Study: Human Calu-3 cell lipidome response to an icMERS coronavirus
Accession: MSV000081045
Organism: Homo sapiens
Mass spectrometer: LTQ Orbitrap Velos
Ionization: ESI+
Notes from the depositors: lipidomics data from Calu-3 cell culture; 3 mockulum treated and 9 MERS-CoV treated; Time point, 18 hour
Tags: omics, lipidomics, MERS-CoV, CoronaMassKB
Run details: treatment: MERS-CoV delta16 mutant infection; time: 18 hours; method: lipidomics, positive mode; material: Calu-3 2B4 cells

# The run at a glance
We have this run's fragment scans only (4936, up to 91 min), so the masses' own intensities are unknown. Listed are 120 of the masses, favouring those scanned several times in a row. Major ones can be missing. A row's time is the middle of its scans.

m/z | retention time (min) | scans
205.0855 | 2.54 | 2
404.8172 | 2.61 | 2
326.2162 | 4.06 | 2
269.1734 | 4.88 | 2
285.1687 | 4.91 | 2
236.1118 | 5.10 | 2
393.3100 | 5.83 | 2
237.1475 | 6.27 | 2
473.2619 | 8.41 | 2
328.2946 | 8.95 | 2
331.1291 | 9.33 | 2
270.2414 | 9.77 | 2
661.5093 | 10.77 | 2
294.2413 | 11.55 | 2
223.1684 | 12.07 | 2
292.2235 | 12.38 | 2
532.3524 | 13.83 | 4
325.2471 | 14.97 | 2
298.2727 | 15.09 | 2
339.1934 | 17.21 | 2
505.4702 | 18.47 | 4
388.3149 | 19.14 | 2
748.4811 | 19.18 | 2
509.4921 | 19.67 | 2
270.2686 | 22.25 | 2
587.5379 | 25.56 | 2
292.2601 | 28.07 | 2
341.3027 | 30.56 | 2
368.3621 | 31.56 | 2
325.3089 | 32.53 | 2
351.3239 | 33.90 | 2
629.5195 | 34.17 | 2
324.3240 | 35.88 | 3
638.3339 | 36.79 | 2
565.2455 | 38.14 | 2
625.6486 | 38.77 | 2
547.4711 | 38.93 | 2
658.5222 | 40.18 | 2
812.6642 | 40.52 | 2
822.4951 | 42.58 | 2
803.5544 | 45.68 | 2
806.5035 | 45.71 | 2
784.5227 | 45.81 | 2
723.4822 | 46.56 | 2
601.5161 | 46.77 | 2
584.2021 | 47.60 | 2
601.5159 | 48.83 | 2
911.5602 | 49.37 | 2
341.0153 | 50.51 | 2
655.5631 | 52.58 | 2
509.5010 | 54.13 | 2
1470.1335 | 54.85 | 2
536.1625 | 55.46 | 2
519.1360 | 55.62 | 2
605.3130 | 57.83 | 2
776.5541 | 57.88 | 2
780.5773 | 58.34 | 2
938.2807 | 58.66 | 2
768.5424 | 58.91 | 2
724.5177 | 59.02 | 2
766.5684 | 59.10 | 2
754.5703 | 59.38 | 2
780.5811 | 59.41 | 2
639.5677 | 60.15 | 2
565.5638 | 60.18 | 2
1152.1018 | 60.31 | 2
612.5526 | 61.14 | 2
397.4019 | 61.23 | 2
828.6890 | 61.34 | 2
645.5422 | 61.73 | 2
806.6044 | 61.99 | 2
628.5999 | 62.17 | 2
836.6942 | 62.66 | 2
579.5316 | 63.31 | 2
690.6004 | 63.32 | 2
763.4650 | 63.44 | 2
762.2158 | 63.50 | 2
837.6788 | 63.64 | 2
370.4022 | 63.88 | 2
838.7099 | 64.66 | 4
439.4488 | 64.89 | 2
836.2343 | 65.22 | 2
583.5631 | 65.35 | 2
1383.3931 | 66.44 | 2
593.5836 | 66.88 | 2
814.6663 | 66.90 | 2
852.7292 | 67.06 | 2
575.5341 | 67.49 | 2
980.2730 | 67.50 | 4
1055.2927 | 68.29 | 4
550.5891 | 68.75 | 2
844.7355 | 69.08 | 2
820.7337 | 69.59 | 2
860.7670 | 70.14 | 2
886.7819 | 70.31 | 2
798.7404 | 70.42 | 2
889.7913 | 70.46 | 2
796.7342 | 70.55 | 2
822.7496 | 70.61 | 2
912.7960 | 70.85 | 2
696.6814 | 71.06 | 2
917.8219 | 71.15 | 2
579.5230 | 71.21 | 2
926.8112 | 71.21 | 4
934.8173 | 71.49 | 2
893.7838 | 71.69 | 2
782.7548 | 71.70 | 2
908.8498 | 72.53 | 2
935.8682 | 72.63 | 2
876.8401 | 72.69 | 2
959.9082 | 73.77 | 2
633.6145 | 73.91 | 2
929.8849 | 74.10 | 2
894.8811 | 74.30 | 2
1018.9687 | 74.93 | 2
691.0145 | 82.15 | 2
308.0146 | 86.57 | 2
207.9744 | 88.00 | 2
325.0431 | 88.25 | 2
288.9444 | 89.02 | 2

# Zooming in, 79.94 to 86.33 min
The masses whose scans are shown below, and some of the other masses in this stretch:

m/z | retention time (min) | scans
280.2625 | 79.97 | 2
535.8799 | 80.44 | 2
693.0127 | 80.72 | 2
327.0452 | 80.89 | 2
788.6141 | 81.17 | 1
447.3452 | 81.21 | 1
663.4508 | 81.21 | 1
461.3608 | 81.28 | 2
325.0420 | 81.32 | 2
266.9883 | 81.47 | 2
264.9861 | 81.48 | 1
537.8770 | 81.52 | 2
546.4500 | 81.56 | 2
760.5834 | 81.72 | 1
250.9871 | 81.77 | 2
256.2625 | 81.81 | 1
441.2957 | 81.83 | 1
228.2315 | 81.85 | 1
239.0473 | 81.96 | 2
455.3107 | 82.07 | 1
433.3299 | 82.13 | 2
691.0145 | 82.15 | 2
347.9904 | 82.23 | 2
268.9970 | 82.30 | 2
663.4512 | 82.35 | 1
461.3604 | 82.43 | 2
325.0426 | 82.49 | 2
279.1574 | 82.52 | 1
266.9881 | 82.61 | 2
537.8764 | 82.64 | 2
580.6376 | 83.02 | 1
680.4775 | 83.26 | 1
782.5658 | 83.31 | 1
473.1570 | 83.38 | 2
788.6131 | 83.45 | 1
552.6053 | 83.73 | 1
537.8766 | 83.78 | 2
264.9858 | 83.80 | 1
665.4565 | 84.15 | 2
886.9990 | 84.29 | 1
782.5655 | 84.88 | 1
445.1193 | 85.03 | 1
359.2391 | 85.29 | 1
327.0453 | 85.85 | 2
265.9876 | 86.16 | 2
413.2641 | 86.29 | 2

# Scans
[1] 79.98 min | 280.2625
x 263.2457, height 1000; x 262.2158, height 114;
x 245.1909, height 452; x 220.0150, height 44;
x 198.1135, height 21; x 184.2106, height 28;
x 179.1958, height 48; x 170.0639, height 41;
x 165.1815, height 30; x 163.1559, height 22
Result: The ion is C18H34NO+. A better scan would help confirm this. Much of the strong signal is not assigned to this ion.

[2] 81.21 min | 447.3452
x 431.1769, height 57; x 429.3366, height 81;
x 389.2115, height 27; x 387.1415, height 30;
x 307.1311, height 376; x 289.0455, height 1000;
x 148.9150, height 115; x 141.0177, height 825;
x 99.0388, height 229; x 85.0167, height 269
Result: Best ion formula, uncertain: C28H47O4+. Much of the strong signal is not assigned to this ion.

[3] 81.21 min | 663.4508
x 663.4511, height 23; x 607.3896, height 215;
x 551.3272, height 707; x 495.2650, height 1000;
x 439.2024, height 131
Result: [M+H]+ of C42H63O4P; best candidate, uncertain: Tris(2,4-di-tert-butylphenyl)phosphate, CC(C)(C)c1ccc(OP(=O)(Oc2ccc(C(C)(C)C)cc2C(C)(C)C)Oc2ccc(C(C)(C)C)cc2C(C)(C)C)c(C(C)(C)C)c1.
Fragment ions: m/z 439.2024 C26H32O4P+ | m/z 495.2650 C30H40O4P+ (C12H24 lost) | m/z 551.3272 C34H48O4P+ (C8H16 lost) | m/z 607.3896 C38H56O4P+ (C4H8 lost) | m/z 663.4511 precursor
Candidates for C42H63O4P [M+H]+, with the chance of each: Tris(2,4-di-tert-butylphenyl)phosphate, CC(C)(C)c1ccc(OP(=O)(Oc2ccc(C(C)(C)C)cc2C(C)(C)C)Oc2ccc(C(C)(C)C)cc2C(C)(C)C)c(C(C)(C)C)c1, p=0.54 | tris(3,5-ditert-butylphenyl) phosphate, CC(C)(C)c1cc(OP(=O)(Oc2cc(C(C)(C)C)cc(C(C)(C)C)c2)Oc2cc(C(C)(C)C)cc(C(C)(C)C)c2)cc(C(C)(C)C)c1, p=0.04 | none of these, p=0.42

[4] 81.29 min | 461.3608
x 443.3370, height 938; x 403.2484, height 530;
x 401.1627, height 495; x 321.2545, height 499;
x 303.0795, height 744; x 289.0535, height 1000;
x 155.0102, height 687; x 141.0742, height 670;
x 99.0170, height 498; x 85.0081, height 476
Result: Best ion formula, uncertain: C29H49O4+. A better scan would help confirm this. Much of the strong signal is not assigned to this ion.

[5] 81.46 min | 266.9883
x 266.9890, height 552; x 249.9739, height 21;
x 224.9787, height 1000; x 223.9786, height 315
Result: Likely inorganic or metal-containing ion.

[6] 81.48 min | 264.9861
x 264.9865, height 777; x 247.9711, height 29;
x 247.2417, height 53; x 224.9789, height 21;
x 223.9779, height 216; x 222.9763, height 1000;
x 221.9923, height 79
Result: Precursor loses C2H2O to 222.9763. Formula candidates: C4H11O9P2+, score 0.15. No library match.

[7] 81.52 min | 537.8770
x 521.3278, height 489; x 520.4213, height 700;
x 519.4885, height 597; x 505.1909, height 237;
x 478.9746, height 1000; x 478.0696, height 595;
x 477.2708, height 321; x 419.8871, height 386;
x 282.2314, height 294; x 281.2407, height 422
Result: Likely inorganic or metal-containing ion. A better scan would help confirm this.

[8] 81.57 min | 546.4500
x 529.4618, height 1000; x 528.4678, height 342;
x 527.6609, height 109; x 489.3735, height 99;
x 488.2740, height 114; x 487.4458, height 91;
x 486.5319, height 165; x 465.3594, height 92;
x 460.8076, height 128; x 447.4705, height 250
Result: Best ion formula, uncertain: C34H60NO4+. A better scan would help confirm this. Much of the strong signal is not assigned to this ion.

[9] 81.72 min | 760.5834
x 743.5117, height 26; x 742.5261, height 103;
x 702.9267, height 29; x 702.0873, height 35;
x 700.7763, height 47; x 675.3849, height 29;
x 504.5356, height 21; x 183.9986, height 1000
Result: Best ion formula, uncertain: C42H83NO8P+. A better scan would help confirm this.

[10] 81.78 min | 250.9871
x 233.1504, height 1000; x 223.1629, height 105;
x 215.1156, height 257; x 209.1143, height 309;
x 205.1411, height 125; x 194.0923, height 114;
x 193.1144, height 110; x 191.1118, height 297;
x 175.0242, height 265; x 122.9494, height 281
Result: Likely inorganic or metal-containing ion. A better scan would help confirm this.

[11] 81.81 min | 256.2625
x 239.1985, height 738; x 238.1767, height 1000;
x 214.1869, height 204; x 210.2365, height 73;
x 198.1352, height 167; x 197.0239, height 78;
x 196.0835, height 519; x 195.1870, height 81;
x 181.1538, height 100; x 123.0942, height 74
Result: Best ion formula, uncertain: C16H34NO+. A better scan would help confirm this. Much of the strong signal is not assigned to this ion.

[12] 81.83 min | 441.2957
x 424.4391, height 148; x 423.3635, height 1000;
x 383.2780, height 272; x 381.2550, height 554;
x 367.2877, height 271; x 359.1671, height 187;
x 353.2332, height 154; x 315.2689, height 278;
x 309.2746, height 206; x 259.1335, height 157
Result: Best ion formula, uncertain: C26H42NaO4+. This ion alone may not settle the call.

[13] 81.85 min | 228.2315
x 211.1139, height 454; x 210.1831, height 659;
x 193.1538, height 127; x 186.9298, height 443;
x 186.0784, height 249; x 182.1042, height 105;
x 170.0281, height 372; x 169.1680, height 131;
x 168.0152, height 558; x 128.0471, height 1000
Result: Best ion formula, uncertain: C14H30NO+. A better scan would help confirm this. Much of the strong signal is not assigned to this ion.

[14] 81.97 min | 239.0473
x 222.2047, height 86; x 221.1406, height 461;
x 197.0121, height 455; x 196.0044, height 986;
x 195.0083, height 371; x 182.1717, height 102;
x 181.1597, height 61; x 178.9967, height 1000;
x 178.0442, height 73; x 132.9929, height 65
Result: Likely inorganic or metal-containing ion. A better scan would help confirm this.

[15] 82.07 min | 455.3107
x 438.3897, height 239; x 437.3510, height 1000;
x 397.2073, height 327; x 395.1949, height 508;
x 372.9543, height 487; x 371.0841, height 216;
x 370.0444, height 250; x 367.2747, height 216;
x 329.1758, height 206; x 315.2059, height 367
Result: Best ion formula, uncertain: C27H44NaO4+. This ion alone may not settle the call.

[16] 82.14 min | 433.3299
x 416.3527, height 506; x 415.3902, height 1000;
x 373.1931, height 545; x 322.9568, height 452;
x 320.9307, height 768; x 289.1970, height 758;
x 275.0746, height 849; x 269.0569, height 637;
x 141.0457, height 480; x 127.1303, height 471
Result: Best ion formula, uncertain: C27H45O4+. A better scan would help confirm this. Much of the strong signal is not assigned to this ion.

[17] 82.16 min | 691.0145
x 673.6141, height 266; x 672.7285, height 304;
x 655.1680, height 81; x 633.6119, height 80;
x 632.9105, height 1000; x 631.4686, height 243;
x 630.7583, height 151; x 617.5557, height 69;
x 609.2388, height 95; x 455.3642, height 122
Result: Likely inorganic or metal-containing ion. A better scan would help confirm this.

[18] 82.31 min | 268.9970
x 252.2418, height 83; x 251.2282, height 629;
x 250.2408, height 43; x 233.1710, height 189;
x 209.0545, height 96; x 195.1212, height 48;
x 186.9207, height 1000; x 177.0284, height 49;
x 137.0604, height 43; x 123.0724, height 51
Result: Likely salt cluster ion: C6H9O6Na4+. A better scan would help confirm this.

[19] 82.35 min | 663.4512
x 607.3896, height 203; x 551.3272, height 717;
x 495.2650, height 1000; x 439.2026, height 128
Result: [M+H]+ of C42H63O4P; best candidate, uncertain: Tris(2,4-di-tert-butylphenyl)phosphate, CC(C)(C)c1ccc(OP(=O)(Oc2ccc(C(C)(C)C)cc2C(C)(C)C)Oc2ccc(C(C)(C)C)cc2C(C)(C)C)c(C(C)(C)C)c1. Class: Organic phosphoric acids and derivatives.
Fragment ions: m/z 439.2026 C26H32O4P+ | m/z 495.2650 C30H40O4P+ (C12H24 lost) | m/z 551.3272 C34H48O4P+ (C8H16 lost) | m/z 607.3896 C38H56O4P+ (C4H8 lost)
Candidates for C42H63O4P [M+H]+, with the chance of each: Tris(2,4-di-tert-butylphenyl)phosphate, CC(C)(C)c1ccc(OP(=O)(Oc2ccc(C(C)(C)C)cc2C(C)(C)C)Oc2ccc(C(C)(C)C)cc2C(C)(C)C)c(C(C)(C)C)c1, p=0.54 | tris(3,5-ditert-butylphenyl) phosphate, CC(C)(C)c1cc(OP(=O)(Oc2cc(C(C)(C)C)cc(C(C)(C)C)c2)Oc2cc(C(C)(C)C)cc(C(C)(C)C)c2)cc(C(C)(C)C)c1, p=0.04 | none of these, p=0.42

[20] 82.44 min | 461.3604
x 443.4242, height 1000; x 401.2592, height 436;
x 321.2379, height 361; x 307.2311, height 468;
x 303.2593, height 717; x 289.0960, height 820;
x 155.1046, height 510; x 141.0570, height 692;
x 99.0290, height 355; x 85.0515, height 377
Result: Best ion formula, uncertain: C29H49O4+. A better scan would help confirm this. Much of the strong signal is not assigned to this ion.

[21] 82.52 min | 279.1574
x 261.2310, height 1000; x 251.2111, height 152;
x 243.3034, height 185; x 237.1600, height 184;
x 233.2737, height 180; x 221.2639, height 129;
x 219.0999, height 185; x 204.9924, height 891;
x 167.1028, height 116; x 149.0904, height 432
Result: The ion is C16H23O4+. A better scan would help confirm this. Much of the strong signal is not assigned to this ion.

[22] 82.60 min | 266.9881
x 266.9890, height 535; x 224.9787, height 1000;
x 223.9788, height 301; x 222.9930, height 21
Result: Likely inorganic or metal-containing ion.

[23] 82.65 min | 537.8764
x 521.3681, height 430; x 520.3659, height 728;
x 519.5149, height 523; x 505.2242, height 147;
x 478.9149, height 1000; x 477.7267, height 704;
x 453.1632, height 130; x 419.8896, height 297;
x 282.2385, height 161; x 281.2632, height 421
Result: Likely inorganic or metal-containing ion. A better scan would help confirm this.

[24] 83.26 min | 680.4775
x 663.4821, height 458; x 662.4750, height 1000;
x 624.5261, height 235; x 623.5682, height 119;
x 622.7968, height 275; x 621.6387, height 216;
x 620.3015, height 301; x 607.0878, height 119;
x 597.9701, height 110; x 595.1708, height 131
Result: Best ion formula, uncertain: C42H67NO4P+. This ion alone may not settle the call.

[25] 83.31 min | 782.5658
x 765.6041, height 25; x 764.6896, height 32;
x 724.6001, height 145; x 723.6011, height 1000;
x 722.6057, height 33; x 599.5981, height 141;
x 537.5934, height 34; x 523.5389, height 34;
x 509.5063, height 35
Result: Best ion formula, uncertain: C42H82NNaO8P+. A better scan would help confirm this.

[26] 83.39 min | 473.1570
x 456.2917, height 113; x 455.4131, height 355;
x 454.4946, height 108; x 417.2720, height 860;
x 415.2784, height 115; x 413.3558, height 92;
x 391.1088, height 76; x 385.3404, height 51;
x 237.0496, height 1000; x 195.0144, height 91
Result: Best ion formula, uncertain: C23H26ClN4O5+. A better scan would help confirm this.

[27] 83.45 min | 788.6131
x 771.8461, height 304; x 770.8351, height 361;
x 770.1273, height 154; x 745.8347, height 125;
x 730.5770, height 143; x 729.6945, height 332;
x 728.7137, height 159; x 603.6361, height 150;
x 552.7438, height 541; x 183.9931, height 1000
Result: Best ion formula, uncertain: C44H87NO8P+.

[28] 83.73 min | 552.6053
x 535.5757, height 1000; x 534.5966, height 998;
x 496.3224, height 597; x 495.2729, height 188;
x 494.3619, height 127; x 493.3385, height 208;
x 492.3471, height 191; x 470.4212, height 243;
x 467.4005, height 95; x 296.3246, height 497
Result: Best ion formula, uncertain: C37H78NO+.

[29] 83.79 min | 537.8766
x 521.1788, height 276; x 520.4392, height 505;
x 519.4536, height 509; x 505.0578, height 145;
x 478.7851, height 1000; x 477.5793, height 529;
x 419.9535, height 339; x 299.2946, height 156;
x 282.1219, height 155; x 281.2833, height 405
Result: Likely inorganic or metal-containing ion. A better scan would help confirm this.

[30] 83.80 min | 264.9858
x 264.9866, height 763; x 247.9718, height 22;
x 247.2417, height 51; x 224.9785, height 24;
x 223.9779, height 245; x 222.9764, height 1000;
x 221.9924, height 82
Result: Precursor loses C2H2O to 222.9764. Formula candidates: C4H11O9P2+, score 0.09. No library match.

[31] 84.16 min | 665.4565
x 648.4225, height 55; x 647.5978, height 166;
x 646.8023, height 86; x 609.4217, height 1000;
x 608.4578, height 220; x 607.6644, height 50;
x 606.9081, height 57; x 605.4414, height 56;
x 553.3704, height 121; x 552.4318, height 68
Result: [M+H]+ of C42H63O4P; best candidate, uncertain: Tris(2,4-di-tert-butylphenyl)phosphate, CC(C)(C)c1ccc(OP(=O)(Oc2ccc(C(C)(C)C)cc2C(C)(C)C)Oc2ccc(C(C)(C)C)cc2C(C)(C)C)c(C(C)(C)C)c1. The selected precursor is its M+2 isotope peak.

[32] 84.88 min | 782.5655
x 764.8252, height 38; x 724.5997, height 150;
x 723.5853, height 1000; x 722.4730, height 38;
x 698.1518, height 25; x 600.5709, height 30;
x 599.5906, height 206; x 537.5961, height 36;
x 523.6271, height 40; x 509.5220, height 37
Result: Best ion formula, uncertain: C44H81NO8P+. A better scan would help confirm this. Much of the strong signal is not assigned to this ion.

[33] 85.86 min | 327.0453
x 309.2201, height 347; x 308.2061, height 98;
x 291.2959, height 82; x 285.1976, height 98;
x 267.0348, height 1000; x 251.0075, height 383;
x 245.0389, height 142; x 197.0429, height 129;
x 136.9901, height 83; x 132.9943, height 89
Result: Best ion formula, uncertain: C13H15N2O4S2+. A better scan would help confirm this. Much of the strong signal is not assigned to this ion.

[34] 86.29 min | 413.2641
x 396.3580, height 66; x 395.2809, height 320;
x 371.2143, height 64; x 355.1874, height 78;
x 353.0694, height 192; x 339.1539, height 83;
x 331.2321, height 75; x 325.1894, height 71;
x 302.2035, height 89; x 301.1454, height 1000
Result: Best ion formula, uncertain: C24H38NaO4+.

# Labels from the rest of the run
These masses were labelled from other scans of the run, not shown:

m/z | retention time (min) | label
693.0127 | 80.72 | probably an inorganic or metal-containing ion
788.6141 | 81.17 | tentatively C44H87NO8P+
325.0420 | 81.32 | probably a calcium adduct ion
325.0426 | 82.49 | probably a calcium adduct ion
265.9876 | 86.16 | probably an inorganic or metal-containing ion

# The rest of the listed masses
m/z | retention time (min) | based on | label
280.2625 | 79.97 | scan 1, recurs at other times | probably C18H34NO+ (the spectrum may be mixed) (perhaps background, or a peak's tail)
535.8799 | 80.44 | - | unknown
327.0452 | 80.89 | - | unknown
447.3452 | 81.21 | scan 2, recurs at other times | tentatively C28H47O4+ (the spectrum may be mixed) (perhaps background, or a peak's tail)
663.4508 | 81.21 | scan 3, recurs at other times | tentatively Tris(2,4-di-tert-butylphenyl)phosphate, C42H63O4P [M+H]+, usually a lab contaminant (perhaps background, or a peak's tail)
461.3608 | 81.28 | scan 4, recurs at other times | tentatively C29H49O4+ (the spectrum may be mixed) (perhaps background, or a peak's tail)
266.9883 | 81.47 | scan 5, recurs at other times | probably an inorganic or metal-containing ion (perhaps background, or a peak's tail)
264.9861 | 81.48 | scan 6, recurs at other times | unknown (perhaps background, or a peak's tail)
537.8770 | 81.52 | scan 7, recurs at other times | probably an inorganic or metal-containing ion (perhaps background, or a peak's tail)
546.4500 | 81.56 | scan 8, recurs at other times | tentatively C34H60NO4+ (the spectrum may be mixed) (perhaps background, or a peak's tail)
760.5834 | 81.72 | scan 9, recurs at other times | tentatively C42H83NO8P+ (perhaps background, or a peak's tail)
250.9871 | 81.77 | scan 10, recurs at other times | probably an inorganic or metal-containing ion (perhaps background, or a peak's tail)
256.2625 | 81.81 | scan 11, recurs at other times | tentatively C16H34NO+ (the spectrum may be mixed) (perhaps background, or a peak's tail)
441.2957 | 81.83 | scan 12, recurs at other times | tentatively C26H42NaO4+ (perhaps background, or a peak's tail)
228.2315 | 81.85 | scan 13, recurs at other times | tentatively C14H30NO+ (the spectrum may be mixed) (perhaps background, or a peak's tail)
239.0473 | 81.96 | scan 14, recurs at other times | probably an inorganic or metal-containing ion (perhaps background, or a peak's tail)
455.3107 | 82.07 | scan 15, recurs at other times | tentatively C27H44NaO4+ (perhaps background, or a peak's tail)
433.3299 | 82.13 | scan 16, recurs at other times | tentatively C27H45O4+ (the spectrum may be mixed) (perhaps background, or a peak's tail)
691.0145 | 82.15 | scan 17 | probably an inorganic or metal-containing ion
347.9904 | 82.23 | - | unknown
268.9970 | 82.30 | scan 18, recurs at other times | probably a salt cluster ion (perhaps background, or a peak's tail)
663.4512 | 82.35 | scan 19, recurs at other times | tentatively Tris(2,4-di-tert-butylphenyl)phosphate, C42H63O4P [M+H]+, usually a lab contaminant (perhaps background, or a peak's tail)
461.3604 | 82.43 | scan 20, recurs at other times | tentatively C29H49O4+ (the spectrum may be mixed) (perhaps background, or a peak's tail)
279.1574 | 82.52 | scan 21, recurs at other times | probably C16H23O4+ (the spectrum may be mixed) (perhaps background, or a peak's tail)
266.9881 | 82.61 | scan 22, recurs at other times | probably an inorganic or metal-containing ion (perhaps background, or a peak's tail)
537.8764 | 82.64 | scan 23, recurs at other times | probably an inorganic or metal-containing ion (perhaps background, or a peak's tail)
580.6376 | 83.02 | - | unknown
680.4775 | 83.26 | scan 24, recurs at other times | tentatively C42H67NO4P+ (perhaps background, or a peak's tail)
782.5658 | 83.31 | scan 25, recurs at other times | tentatively C42H82NNaO8P+ (perhaps background, or a peak's tail)
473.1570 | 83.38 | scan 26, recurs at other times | tentatively C23H26ClN4O5+ (perhaps background, or a peak's tail)
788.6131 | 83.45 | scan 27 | tentatively C44H87NO8P+
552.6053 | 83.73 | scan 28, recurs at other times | tentatively C37H78NO+ (perhaps background, or a peak's tail)
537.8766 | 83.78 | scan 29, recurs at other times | probably an inorganic or metal-containing ion (perhaps background, or a peak's tail)
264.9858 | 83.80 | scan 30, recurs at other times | unknown (perhaps background, or a peak's tail)
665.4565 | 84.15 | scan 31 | perhaps an isotope peak of C42H64O4P+
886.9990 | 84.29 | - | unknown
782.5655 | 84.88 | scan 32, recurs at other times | tentatively C44H81NO8P+ (the spectrum may be mixed) (perhaps background, or a peak's tail)
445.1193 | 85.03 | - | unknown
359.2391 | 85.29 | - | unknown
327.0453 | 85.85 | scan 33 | tentatively C13H15N2O4S2+ (the spectrum may be mixed)
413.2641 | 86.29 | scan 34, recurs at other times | tentatively C24H38NaO4+ (perhaps background, or a peak's tail)